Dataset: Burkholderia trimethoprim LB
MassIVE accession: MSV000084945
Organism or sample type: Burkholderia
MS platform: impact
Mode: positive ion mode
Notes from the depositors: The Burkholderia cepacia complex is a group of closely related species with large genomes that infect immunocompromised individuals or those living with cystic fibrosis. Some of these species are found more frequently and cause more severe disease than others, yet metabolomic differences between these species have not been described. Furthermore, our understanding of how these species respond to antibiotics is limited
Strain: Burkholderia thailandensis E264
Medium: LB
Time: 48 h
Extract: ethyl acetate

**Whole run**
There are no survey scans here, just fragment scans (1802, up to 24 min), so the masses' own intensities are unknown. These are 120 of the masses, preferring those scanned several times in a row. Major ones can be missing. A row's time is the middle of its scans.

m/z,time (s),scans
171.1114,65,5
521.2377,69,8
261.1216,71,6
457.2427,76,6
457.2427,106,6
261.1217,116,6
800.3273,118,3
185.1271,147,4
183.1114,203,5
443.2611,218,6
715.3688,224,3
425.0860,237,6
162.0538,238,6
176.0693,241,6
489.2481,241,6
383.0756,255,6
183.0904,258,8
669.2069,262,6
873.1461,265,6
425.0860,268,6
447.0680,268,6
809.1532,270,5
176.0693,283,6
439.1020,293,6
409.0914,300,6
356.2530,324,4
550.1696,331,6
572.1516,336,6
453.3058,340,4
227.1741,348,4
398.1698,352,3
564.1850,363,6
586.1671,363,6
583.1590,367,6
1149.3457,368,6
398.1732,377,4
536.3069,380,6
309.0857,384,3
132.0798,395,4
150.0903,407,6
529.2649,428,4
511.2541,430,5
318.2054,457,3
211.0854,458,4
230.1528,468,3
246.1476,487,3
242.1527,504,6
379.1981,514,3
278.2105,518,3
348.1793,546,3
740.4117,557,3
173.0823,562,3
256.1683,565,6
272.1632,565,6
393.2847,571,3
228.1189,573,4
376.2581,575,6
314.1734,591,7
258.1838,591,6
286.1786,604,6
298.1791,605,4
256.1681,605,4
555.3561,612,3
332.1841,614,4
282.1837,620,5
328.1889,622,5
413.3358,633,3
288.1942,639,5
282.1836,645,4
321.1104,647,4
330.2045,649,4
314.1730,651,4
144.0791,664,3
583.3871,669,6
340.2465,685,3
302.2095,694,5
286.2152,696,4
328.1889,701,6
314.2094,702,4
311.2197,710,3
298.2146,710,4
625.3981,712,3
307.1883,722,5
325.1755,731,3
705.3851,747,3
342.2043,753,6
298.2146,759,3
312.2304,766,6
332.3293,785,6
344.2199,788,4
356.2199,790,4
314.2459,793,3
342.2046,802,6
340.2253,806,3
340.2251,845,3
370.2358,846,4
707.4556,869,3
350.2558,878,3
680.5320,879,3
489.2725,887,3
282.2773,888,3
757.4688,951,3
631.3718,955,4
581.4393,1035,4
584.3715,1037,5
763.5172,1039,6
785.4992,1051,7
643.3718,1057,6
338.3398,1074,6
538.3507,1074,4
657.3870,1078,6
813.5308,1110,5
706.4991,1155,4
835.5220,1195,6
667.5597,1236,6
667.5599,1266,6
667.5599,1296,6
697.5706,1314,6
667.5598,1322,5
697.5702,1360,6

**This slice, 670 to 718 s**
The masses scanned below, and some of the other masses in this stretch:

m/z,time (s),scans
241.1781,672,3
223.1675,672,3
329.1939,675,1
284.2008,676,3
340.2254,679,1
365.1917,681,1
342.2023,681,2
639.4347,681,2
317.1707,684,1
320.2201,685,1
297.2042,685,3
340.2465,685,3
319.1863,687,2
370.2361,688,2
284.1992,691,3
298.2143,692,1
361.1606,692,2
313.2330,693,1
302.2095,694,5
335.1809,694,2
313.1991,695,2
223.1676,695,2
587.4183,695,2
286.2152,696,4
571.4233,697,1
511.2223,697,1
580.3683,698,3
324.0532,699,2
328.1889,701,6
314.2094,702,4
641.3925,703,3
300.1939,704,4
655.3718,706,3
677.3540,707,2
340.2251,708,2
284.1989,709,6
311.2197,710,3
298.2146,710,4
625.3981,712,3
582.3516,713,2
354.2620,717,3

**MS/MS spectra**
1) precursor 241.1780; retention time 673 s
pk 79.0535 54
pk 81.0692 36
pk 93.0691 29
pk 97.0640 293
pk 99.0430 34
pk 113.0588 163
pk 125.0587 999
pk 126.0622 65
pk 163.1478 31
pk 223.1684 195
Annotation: Composition C14H25O3+; not identified further. Estimated probability 1.00.
Annotated peaks:
- 79.0535 C6H7+
- 97.0640 C6H9O+
- 113.0588 C6H9O2+
- 125.0587 C7H9O2+
- 223.1684 C14H23O2+

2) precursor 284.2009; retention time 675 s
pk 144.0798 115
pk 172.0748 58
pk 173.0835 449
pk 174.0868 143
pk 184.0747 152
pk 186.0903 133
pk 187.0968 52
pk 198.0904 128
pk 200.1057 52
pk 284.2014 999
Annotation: Low-mass fragments fit 144.0798 C10H10N+. No formula scored well. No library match.

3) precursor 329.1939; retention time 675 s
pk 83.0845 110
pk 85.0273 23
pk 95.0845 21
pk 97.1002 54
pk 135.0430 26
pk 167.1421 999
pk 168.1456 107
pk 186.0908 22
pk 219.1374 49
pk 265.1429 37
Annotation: Ion formula probably C17H29O6+. Estimated probability 0.64.
Annotated peaks:
- 83.0845 C6H11+
- 97.1002 C7H13+
- 167.1421 C11H19O+
- 219.1374 C14H19O2+

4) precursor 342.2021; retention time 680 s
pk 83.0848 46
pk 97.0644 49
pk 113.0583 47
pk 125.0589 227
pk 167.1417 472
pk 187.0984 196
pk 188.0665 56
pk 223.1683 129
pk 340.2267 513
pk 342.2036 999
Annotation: Ion formula probably C19H29NNaO3+. This scan alone may not settle the call. Estimated probability 0.80.
Annotated peaks:
- 83.0848 C6H11+
- 97.0644 C6H9O+
- 113.0583 C6H9O2+
- 125.0589 C7H9O2+
- 167.1417 C11H19O+
- 187.0984 C12H13NO+•
- 188.0665 C9H11NNaO2+
- 223.1683 C14H23O2+
- 342.2036 C19H29NNaO3+ (precursor)

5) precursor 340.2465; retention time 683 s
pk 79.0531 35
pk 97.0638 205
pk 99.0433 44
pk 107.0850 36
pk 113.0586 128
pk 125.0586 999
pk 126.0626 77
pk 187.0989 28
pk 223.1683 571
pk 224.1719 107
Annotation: Composition C19H34NO4+; not identified further. Estimated probability 0.99.
Annotated peaks:
- 97.0638 C6H9O+
- 99.0433 C5H7O2+
- 113.0586 C6H9O2+
- 125.0586 C7H9O2+
- 223.1683 C14H23O2+

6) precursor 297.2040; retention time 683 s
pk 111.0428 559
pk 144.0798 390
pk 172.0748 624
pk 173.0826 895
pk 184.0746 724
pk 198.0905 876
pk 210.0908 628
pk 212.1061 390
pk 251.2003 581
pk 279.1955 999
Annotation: Low-mass fragments fit 144.0798 C10H10N+. No formula scored well. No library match.

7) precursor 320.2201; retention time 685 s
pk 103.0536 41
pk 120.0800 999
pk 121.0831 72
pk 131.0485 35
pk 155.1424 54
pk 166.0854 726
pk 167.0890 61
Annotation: [M+H]+, C19H29NO3, CCCCCCCCCC(=O)NC(Cc1ccccc1)C(=O)O, Phe-C10:0 [level 2].
Annotated peaks:
- 103.0536 C8H7+
- 120.0800 C8H10N+ phenylalanine immonium
- 131.0485 C9H7O+
- 155.1424 C10H19O+ from *C(=O)CCCCCCCCC
- 166.0854 C9H12NO2+ from *NC(Cc1ccccc1)C(=O)O

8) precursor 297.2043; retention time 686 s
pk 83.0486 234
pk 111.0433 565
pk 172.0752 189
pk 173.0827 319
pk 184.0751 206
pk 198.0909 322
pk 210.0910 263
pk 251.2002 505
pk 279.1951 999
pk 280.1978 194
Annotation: Likely formula C17H28O4 ([M+H]+, ion C17H29O4+). This scan alone may not settle the call. Estimated probability 0.87.
Annotated peaks:
- 83.0486 C5H7O+
- 111.0433 C6H7O2+
- 251.2002 C16H27O2+
- 279.1951 C17H27O3+

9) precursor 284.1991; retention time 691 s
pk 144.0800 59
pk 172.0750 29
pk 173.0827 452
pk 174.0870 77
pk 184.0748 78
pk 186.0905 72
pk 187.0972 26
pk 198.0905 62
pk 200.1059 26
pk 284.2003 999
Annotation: Composition C19H26NO+; not identified further. Estimated probability 1.00.
Annotated peaks:
- 144.0800 C10H10N+
- 172.0750 C11H10NO+
- 173.0827 C11H11NO+•
- 184.0748 C12H10NO+
- 186.0905 C12H12NO+
- 198.0905 C13H12NO+
- 200.1059 C13H14NO+
- 284.2003 C19H26NO+ (precursor)

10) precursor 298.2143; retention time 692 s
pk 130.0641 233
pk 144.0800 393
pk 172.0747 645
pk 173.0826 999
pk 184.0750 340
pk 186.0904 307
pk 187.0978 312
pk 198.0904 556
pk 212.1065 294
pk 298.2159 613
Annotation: Ranked ion formulas (unconfirmed): C20H28NO+, score 0.87. The first would be C20H27NO as [M+H]+. Under C20H28NO+: assigned ions: 212.1065 C14H14NO+, 198.0904 C13H12NO+, 186.0904 C12H12NO+, 184.0750 C12H10NO+, 172.0747 C11H10NO+, 144.0800 C10H10N+, 130.0641 C9H8N+. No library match.

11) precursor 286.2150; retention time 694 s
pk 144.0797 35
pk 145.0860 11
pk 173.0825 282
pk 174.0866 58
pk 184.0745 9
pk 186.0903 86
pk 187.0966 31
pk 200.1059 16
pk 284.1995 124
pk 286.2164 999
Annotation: Composition C19H28NO+; not identified further. Estimated probability 1.00.
Annotated peaks:
- 144.0797 C10H10N+
- 173.0825 C11H11NO+•
- 186.0903 C12H12NO+
- 200.1059 C13H14NO+
- 286.2164 C19H28NO+ (precursor)

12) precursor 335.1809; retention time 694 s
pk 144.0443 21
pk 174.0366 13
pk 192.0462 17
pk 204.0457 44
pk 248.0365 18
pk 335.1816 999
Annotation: Ion formula probably C17H28NaO5+. Another ion of the same compound would help confirm this.

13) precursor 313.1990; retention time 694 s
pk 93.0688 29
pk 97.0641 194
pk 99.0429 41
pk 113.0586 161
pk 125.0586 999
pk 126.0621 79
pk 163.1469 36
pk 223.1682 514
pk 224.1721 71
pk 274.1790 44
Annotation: Likely formula C17H28O5 ([M+H]+, ion C17H29O5+). Estimated probability 0.73.
Annotated peaks:
- 97.0641 C6H9O+
- 99.0429 C5H7O2+
- 113.0586 C6H9O2+
- 125.0586 C7H9O2+
- 223.1682 C14H23O2+

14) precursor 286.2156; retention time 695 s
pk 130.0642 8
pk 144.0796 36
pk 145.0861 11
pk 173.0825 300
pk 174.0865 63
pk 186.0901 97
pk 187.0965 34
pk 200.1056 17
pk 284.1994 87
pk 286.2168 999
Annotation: Ranked ion formulas (unconfirmed): C19H28NO+, score 0.75. The first would be C19H27NO as [M+H]+. Under C19H28NO+: peaks explained: 200.1056 C13H14NO+, 186.0901 C12H12NO+, 144.0796 C10H10N+. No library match.

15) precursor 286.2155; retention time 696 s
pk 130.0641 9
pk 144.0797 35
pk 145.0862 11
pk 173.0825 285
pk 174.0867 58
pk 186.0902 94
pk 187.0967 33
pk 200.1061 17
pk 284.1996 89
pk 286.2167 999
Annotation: [M+H]+ of C19H27NO, probably HMNQ, CCCCCCCCCc1[nH]c2ccccc2c(=O)c1C. Estimated probability 0.81.
Annotated peaks:
- 144.0797 C10H10N+
- 173.0825 C11H11NO+•
- 186.0902 C12H12NO+ from *CCc1[nH]c2ccccc2c(=O)c1C
- 200.1061 C13H14NO+ from *CCCc1[nH]c2ccccc2c(=O)c1C
- 286.2167 C19H28NO+ (precursor)
Structure candidates for C19H27NO [M+H]+, most likely first:
- 81% HMNQ, CCCCCCCCCc1[nH]c2ccccc2c(=O)c1C
- 19% other

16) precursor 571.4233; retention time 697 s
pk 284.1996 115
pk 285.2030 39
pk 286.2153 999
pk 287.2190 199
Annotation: Elutes with scan 15, and together they fit one molecule, C19H27NO, as [M+H]+ there and [2M+H]+ here. So this ion is probably C38H55N2O2+.
Annotated peaks:
- 284.1996 C19H26NO+
- 286.2153 C19H28NO+

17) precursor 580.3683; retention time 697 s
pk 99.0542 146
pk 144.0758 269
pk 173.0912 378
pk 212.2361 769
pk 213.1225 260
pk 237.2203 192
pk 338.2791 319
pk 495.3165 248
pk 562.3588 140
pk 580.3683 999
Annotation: Neutral losses: H2O to 562.3588. Low-mass fragments fit 173.0912 C7H13N2O3+, 144.0758 C5H10N3O2+, 99.0542 C4H7N2O+. Ranked ion formulas (unconfirmed): C29H50N5O7+, score 0.11. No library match.

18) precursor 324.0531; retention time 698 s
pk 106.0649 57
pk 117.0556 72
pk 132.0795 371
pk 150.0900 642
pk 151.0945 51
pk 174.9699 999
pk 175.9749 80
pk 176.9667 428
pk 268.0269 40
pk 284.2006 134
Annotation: Likely formula C16H15Cl2NO2 ([M+H]+, ion C16H16Cl2NO2+). Estimated probability 0.96.
Annotated peaks:
- 106.0649 C7H8N+
- 132.0795 C9H10N+
- 150.0900 C9H12NO+
- 174.9699 C7H5Cl2O+
- 268.0269 C13H12Cl2NO+

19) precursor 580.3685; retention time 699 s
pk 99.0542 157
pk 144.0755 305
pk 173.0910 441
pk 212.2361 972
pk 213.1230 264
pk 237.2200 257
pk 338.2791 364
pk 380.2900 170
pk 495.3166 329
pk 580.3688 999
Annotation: Low-mass fragments fit 173.0910 C7H13N2O3+, 144.0755 C5H10N3O2+, 99.0542 C4H7N2O+. No formula scored well. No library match.

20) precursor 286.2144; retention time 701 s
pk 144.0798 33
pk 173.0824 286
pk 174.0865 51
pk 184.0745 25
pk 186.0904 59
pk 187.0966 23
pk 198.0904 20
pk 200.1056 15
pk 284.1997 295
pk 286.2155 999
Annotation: [M+H]+ of C19H27NO, probably HMNQ, CCCCCCCCCc1[nH]c2ccccc2c(=O)c1C. Estimated probability 0.78. Class: Quinolines and derivatives.
Annotated peaks:
- 144.0798 C10H10N+
- 173.0824 C11H11NO+•
- 186.0904 C12H12NO+ from *CCc1[nH]c2ccccc2c(=O)c1C
- 200.1056 C13H14NO+ from *CCCc1[nH]c2ccccc2c(=O)c1C
- 286.2155 C19H28NO+ (precursor)
Structure candidates for C19H27NO [M+H]+, most likely first:
- 78% HMNQ, CCCCCCCCCc1[nH]c2ccccc2c(=O)c1C
- 5% 3-methyl-2-nonan-5-yl-1H-quinolin-4-one, CCCCC(CCCC)c1[nH]c2ccccc2c(=O)c1C
- 17% other

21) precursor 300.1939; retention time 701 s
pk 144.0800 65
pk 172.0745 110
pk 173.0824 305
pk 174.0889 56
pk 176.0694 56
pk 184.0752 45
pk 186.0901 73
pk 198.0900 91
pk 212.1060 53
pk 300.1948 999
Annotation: Tentatively 1-hydroxy-3-methyl-2-[(E)-non-2-enyl]quinolin-4-one, CCCCCCC=CCc1c(C)c(=O)c2ccccc2n1O (C19H25NO2, [M+H]+). Estimated probability 0.58.
Annotated peaks:
- 144.0800 C10H10N+
- 172.0745 C11H10NO+
- 173.0824 C11H11NO+•
- 176.0694 C10H10NO2+
- 184.0752 C12H10NO+
- 186.0901 C12H12NO+
- 198.0900 C13H12NO+
- 212.1060 C14H14NO+
- 300.1948 C19H26NO2+ (precursor)
Structure candidates for C19H25NO2 [M+H]+, most likely first:
- 58% 1-hydroxy-3-methyl-2-[(E)-non-2-enyl]quinolin-4-one, CCCCCCC=CCc1c(C)c(=O)c2ccccc2n1O
- 42% other

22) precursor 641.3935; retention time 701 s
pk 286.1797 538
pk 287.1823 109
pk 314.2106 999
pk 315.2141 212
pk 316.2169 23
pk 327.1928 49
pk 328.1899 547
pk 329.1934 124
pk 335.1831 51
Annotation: Ranked ion formulas (unconfirmed): C31H58N2NaO10+, score 0.22. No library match.

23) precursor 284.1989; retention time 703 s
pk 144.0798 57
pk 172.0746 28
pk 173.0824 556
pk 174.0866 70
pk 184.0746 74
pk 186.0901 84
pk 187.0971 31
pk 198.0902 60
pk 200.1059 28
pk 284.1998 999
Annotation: Tentatively 3-methyl-2-[(E)-non-2-enyl]-1H-quinolin-4-one, CCCCCCC=CCc1[nH]c2ccccc2c(=O)c1C (C19H25NO, [M+H]+). Estimated probability 0.62.
Annotated peaks:
- 144.0798 C10H10N+
- 172.0746 C11H10NO+
- 173.0824 C11H11NO+•
- 184.0746 C12H10NO+
- 186.0901 C12H12NO+
- 198.0902 C13H12NO+
- 200.1059 C13H14NO+
- 284.1998 C19H26NO+ (precursor)
Structure candidates for C19H25NO [M+H]+, most likely first:
- 62% 3-methyl-2-[(E)-non-2-enyl]-1H-quinolin-4-one, CCCCCCC=CCc1[nH]c2ccccc2c(=O)c1C
- 6% 2-methyl-3-[(Z)-non-2-enyl]-1H-quinolin-4-one, CCCCCCC=CCc1c(C)[nH]c2ccccc2c1=O
- 32% other

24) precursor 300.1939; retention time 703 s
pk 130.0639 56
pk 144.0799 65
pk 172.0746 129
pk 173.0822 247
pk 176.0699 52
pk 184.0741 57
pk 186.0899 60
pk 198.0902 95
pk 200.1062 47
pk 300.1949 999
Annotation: Tentatively 1-hydroxy-3-methyl-2-[(E)-non-2-enyl]quinolin-4-one, CCCCCCC=CCc1c(C)c(=O)c2ccccc2n1O (C19H25NO2, [M+H]+). Estimated probability 0.57.
Annotated peaks:
- 130.0639 C9H8N+
- 144.0799 C10H10N+
- 172.0746 C11H10NO+
- 173.0822 C11H11NO+•
- 176.0699 C10H10NO2+
- 186.0899 C12H12NO+
- 198.0902 C13H12NO+
- 200.1062 C13H14NO+
- 300.1949 C19H26NO2+ (precursor)
Structure candidates for C19H25NO2 [M+H]+, most likely first:
- 57% 1-hydroxy-3-methyl-2-[(E)-non-2-enyl]quinolin-4-one, CCCCCCC=CCc1c(C)c(=O)c2ccccc2n1O
- 43% other

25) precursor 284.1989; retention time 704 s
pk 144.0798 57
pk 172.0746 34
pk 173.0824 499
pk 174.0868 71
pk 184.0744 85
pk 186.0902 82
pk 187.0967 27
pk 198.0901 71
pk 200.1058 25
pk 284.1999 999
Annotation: Tentatively 3-methyl-2-[(E)-non-2-enyl]-1H-quinolin-4-one, CCCCCCC=CCc1[nH]c2ccccc2c(=O)c1C (C19H25NO, [M+H]+). Estimated probability 0.62.
Annotated peaks:
- 144.0798 C10H10N+
- 172.0746 C11H10NO+
- 173.0824 C11H11NO+•
- 186.0902 C12H12NO+
- 198.0901 C13H12NO+
- 200.1058 C13H14NO+
- 284.1999 C19H26NO+ (precursor)
Structure candidates for C19H25NO [M+H]+, most likely first:
- 62% 3-methyl-2-[(E)-non-2-enyl]-1H-quinolin-4-one, CCCCCCC=CCc1[nH]c2ccccc2c(=O)c1C
- 6% 2-methyl-3-[(Z)-non-2-enyl]-1H-quinolin-4-one, CCCCCCC=CCc1c(C)[nH]c2ccccc2c1=O
- 32% other

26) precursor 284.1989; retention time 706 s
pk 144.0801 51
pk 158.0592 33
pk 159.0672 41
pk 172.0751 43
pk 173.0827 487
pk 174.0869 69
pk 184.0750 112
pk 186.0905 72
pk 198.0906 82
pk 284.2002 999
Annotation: Tentatively 3-methyl-2-[(E)-non-2-enyl]-1H-quinolin-4-one, CCCCCCC=CCc1[nH]c2ccccc2c(=O)c1C (C19H25NO, [M+H]+). Estimated probability 0.62.
Annotated peaks:
- 144.0801 C10H10N+
- 158.0592 C10H8NO+
- 172.0751 C11H10NO+
- 173.0827 C11H11NO+•
- 184.0750 C12H10NO+
- 186.0905 C12H12NO+
- 198.0906 C13H12NO+
- 284.2002 C19H26NO+ (precursor)
Structure candidates for C19H25NO [M+H]+, most likely first:
- 62% 3-methyl-2-[(E)-non-2-enyl]-1H-quinolin-4-one, CCCCCCC=CCc1[nH]c2ccccc2c(=O)c1C
- 6% 2-methyl-3-[(Z)-non-2-enyl]-1H-quinolin-4-one, CCCCCCC=CCc1c(C)[nH]c2ccccc2c1=O
- 32% other

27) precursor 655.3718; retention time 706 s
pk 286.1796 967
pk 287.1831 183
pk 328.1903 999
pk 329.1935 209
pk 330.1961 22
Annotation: Ion formula probably C40H51N2O6+. Another ion of the same compound would help confirm this. Estimated probability 0.58.
Annotated peaks:
- 286.1796 C18H24NO2+
- 328.1903 C20H26NO3+

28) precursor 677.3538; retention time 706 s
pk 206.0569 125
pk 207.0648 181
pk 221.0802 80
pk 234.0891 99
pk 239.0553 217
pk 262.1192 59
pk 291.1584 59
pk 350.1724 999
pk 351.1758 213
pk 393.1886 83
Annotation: Likely formula C20H25NO3 ([2M+Na]+, ion C40H50N2NaO6+). Another ion of the same compound would help confirm this. Estimated probability 0.73.
Annotated peaks:
- 206.0569 C12H9NNaO+
- 207.0648 C11H11O4+
- 221.0802 C12H13O4+
- 234.0891 C16H12NO+
- 262.1192 C16H17NNaO+
- 291.1584 C17H23O4+
- 350.1724 C22H24NO3+

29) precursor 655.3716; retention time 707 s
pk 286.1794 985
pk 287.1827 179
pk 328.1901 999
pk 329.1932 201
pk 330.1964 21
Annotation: Appears at about the same time as scan 28, and the two masses fit one molecule, C20H25NO3, as [2M+Na]+ there and [2M+H]+ here. That would make the ion C40H51N2O6+.
Annotated peaks:
- 286.1794 C18H24NO2+
- 328.1901 C20H26NO3+

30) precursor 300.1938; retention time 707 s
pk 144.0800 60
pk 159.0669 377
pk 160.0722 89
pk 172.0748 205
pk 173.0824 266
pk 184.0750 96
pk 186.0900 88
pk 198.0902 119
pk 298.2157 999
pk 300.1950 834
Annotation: Likely formula C19H25NO2 ([M+H]+, ion C19H26NO2+).

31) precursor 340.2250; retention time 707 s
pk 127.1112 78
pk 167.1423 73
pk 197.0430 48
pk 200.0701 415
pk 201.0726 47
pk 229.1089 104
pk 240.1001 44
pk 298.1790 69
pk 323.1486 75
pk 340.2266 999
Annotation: Likely formula C22H29NO2 ([M+H]+, ion C22H30NO2+). Estimated probability 0.75.
Annotated peaks:
- 127.1112 C8H15O+
- 167.1423 C11H19O+
- 200.0701 C12H10NO2+
- 229.1089 C14H15NO2+•
- 240.1001 C15H14NO2+
- 298.1790 C19H24NO2+
- 340.2266 C22H30NO2+ (precursor)

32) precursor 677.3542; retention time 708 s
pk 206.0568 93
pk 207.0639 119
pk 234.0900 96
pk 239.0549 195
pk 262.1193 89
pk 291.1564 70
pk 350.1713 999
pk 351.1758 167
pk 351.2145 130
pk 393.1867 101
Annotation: Ion formula probably C40H50N2NaO6+. Another ion of the same compound would help confirm this. Estimated probability 0.80.
Annotated peaks:
- 206.0568 C12H9NNaO+
- 207.0639 C11H11O4+
- 234.0900 C16H12NO+
- 239.0549 C12H10NNaO3+•
- 262.1193 C16H17NNaO+
- 350.1713 C20H25NNaO3+
- 351.2145 C20H31O5+

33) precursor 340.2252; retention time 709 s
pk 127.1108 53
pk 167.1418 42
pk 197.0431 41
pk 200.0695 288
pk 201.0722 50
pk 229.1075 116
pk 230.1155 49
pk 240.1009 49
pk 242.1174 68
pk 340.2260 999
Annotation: Likely formula C22H29NO2 ([M+H]+, ion C22H30NO2+). Estimated probability 0.77.
Annotated peaks:
- 127.1108 C8H15O+
- 167.1418 C11H19O+
- 200.0695 C12H10NO2+
- 229.1075 C14H15NO2+•
- 230.1155 C14H16NO2+
- 240.1009 C15H14NO2+
- 340.2260 C22H30NO2+ (precursor)

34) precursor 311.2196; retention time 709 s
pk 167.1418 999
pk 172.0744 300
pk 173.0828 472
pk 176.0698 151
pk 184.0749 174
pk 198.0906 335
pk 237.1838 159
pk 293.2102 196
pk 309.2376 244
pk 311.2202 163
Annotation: Composition C18H31O4+; not identified further. This scan alone may not settle the call.

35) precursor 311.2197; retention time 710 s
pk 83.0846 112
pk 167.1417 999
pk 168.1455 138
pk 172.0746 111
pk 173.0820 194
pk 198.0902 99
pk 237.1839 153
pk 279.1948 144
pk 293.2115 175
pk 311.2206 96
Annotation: Neutral losses: CH4O to 279.1948. Ranked ion formulas (unconfirmed): C18H31O4+, score 0.92. Under C18H31O4+: assigned product ions: 279.1948 C17H27O3+, 237.1839 C15H25O2+, 167.1417 C11H19O+, 83.0846 C6H11+. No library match.

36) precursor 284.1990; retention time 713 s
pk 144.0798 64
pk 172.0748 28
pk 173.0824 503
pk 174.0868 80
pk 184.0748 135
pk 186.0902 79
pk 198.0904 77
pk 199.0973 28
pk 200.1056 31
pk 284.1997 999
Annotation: Tentatively 3-methyl-2-[(E)-non-2-enyl]-1H-quinolin-4-one, CCCCCCC=CCc1[nH]c2ccccc2c(=O)c1C (C19H25NO, [M+H]+). Estimated probability 0.62.
Annotated peaks:
- 144.0798 C10H10N+
- 172.0748 C11H10NO+
- 173.0824 C11H11NO+•
- 184.0748 C12H10NO+
- 186.0902 C12H12NO+
- 198.0904 C13H12NO+
- 200.1056 C13H14NO+
- 284.1997 C19H26NO+ (precursor)
Structure candidates for C19H25NO [M+H]+, most likely first:
- 62% 3-methyl-2-[(E)-non-2-enyl]-1H-quinolin-4-one, CCCCCCC=CCc1[nH]c2ccccc2c(=O)c1C
- 6% 2-methyl-3-[(Z)-non-2-enyl]-1H-quinolin-4-one, CCCCCCC=CCc1c(C)[nH]c2ccccc2c1=O
- 32% other

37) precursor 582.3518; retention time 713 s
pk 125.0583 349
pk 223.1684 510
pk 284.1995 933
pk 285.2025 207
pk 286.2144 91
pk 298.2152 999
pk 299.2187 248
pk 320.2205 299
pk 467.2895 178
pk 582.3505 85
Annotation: Ion formula probably C33H48N3O6+. This scan alone may not settle the call. Estimated probability 0.58.
Annotated peaks:
- 125.0583 C7H9O2+
- 223.1684 C14H23O2+
- 284.1995 C19H26NO+
- 286.2144 C19H28NO+
- 298.2152 C20H28NO+
- 320.2205 C19H30NO3+
- 467.2895 C28H39N2O4+
- 582.3505 C33H48N3O6+ (precursor)

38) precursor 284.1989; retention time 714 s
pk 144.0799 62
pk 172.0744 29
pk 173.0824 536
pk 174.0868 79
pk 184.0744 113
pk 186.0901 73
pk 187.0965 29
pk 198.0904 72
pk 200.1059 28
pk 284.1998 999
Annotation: Tentatively 3-methyl-2-[(E)-non-2-enyl]-1H-quinolin-4-one, CCCCCCC=CCc1[nH]c2ccccc2c(=O)c1C (C19H25NO, [M+H]+). Estimated probability 0.62. Class: Quinolines and derivatives.
Annotated peaks:
- 144.0799 C10H10N+
- 172.0744 C11H10NO+
- 173.0824 C11H11NO+•
- 186.0901 C12H12NO+
- 198.0904 C13H12NO+
- 200.1059 C13H14NO+
- 284.1998 C19H26NO+ (precursor)
Structure candidates for C19H25NO [M+H]+, most likely first:
- 62% 3-methyl-2-[(E)-non-2-enyl]-1H-quinolin-4-one, CCCCCCC=CCc1[nH]c2ccccc2c(=O)c1C
- 6% 2-methyl-3-[(Z)-non-2-enyl]-1H-quinolin-4-one, CCCCCCC=CCc1c(C)[nH]c2ccccc2c1=O
- 32% other

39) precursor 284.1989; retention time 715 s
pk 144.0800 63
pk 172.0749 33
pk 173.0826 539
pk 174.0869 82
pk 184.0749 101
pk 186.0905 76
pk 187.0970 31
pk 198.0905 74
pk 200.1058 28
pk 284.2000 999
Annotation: Tentatively 3-methyl-2-[(E)-non-2-enyl]-1H-quinolin-4-one, CCCCCCC=CCc1[nH]c2ccccc2c(=O)c1C (C19H25NO, [M+H]+). Estimated probability 0.62.
Annotated peaks:
- 144.0800 C10H10N+
- 172.0749 C11H10NO+
- 173.0826 C11H11NO+•
- 184.0749 C12H10NO+
- 186.0905 C12H12NO+
- 198.0905 C13H12NO+
- 200.1058 C13H14NO+
- 284.2000 C19H26NO+ (precursor)
Structure candidates for C19H25NO [M+H]+, most likely first:
- 62% 3-methyl-2-[(E)-non-2-enyl]-1H-quinolin-4-one, CCCCCCC=CCc1[nH]c2ccccc2c(=O)c1C
- 6% 2-methyl-3-[(Z)-non-2-enyl]-1H-quinolin-4-one, CCCCCCC=CCc1c(C)[nH]c2ccccc2c1=O
- 32% other

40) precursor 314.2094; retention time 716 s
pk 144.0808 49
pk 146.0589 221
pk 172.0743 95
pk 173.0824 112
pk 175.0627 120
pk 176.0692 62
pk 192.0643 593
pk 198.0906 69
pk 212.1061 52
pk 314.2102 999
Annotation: Ion formula probably C20H28NO2+. Estimated probability 0.66.
Annotated peaks:
- 144.0808 C10H10N+
- 146.0589 C9H8NO+
- 172.0743 C11H10NO+
- 173.0824 C11H11NO+•
- 175.0627 C10H9NO2+•
- 176.0692 C10H10NO2+
- 198.0906 C13H12NO+
- 212.1061 C14H14NO+
- 314.2102 C20H28NO2+ (precursor)
Structure candidates for C20H27NO2 [M+H]+, most likely first:
- 40% 1-hydroxy-2-[(Z)-undec-4-enyl]quinolin-4-one, CCCCCCC=CCCCc1cc(=O)c2ccccc2n1O
- 13% 1-methoxy-3-methyl-2-[(E)-non-2-enyl]quinolin-4-one, CCCCCCC=CCc1c(C)c(=O)c2ccccc2n1OC
- 47% other

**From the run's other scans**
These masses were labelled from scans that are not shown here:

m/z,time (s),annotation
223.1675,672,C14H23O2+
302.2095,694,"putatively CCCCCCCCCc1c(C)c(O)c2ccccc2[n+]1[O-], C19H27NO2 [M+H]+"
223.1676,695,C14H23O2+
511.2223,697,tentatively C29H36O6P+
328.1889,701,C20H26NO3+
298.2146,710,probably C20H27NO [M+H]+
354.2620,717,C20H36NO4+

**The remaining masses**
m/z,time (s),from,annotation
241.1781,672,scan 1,C14H25O3+
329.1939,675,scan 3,tentatively C17H29O6+
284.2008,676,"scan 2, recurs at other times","no label (perhaps background, or a peak's tail)"
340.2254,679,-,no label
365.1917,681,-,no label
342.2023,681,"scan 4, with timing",probably [M+Na]+ of the molecule that gives 320.2201 (putatively Phe-C10:0)
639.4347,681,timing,probably [2M+H]+ of the molecule that gives 320.2201 (putatively Phe-C10:0)
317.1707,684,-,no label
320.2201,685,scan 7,"putatively Phe-C10:0, C19H29NO3 [M+H]+"
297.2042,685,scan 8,probably C17H28O4 [M+H]+
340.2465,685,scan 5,C19H34NO4+
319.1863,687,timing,probably [M+Na]+ of the molecule that gives 297.2042 (C17H28O4)
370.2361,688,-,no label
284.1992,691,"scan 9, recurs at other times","C19H26NO+ (perhaps background, or a peak's tail)"
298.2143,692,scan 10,no label
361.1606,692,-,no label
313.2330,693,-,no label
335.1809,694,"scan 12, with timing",probably [M+Na]+ of the molecule that gives 313.1991 (C17H28O5)
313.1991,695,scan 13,probably C17H28O5 [M+H]+
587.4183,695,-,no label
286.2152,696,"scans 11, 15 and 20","likely HMNQ, C19H27NO [M+H]+"
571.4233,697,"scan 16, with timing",probably [2M+H]+ of the molecule that gives 286.2152 (likely HMNQ)
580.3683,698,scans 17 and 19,no label
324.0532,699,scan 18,probably C16H15Cl2NO2 [M+H]+
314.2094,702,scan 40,tentatively C20H28NO2+
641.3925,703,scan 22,no label
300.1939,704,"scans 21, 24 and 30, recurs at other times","tentatively 1-hydroxy-3-methyl-2-[(E)-non-2-enyl]quinolin-4-one, C19H25NO2 [M+H]+ (perhaps background, or a peak's tail)"
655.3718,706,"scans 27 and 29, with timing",probably [2M+H]+ of the molecule that gives 677.3540 (C20H25NO3)
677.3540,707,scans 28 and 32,probably C20H25NO3 [2M+Na]+
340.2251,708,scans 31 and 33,probably C22H29NO2 [M+H]+
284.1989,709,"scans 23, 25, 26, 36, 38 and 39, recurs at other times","tentatively 3-methyl-2-[(E)-non-2-enyl]-1H-quinolin-4-one, C19H25NO [M+H]+ (perhaps background, or a peak's tail)"
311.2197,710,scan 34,probably C18H31O4+
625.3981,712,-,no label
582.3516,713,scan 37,tentatively C33H48N3O6+

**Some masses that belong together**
- At 685 s, 3 masses probably come from one molecule, putatively Phe-C10:0 (C19H29NO3): 320.2201 [M+H]+, 342.2023 [M+Na]+ and 639.4347 [2M+H]+.
- At 685 s, 2 masses probably come from one molecule, C17H28O4: 297.2042 [M+H]+ and 319.1863 [M+Na]+.
- At 695 s, 2 masses probably come from one molecule, C17H28O5: 313.1991 [M+H]+ and 335.1809 [M+Na]+.
- At 696 s, 2 masses probably come from one molecule, likely HMNQ (C19H27NO): 286.2152 [M+H]+ and 571.4233 [2M+H]+.
- At 707 s, 2 masses probably come from one molecule, C20H25NO3: 677.3540 [2M+Na]+ and 655.3718 [2M+H]+.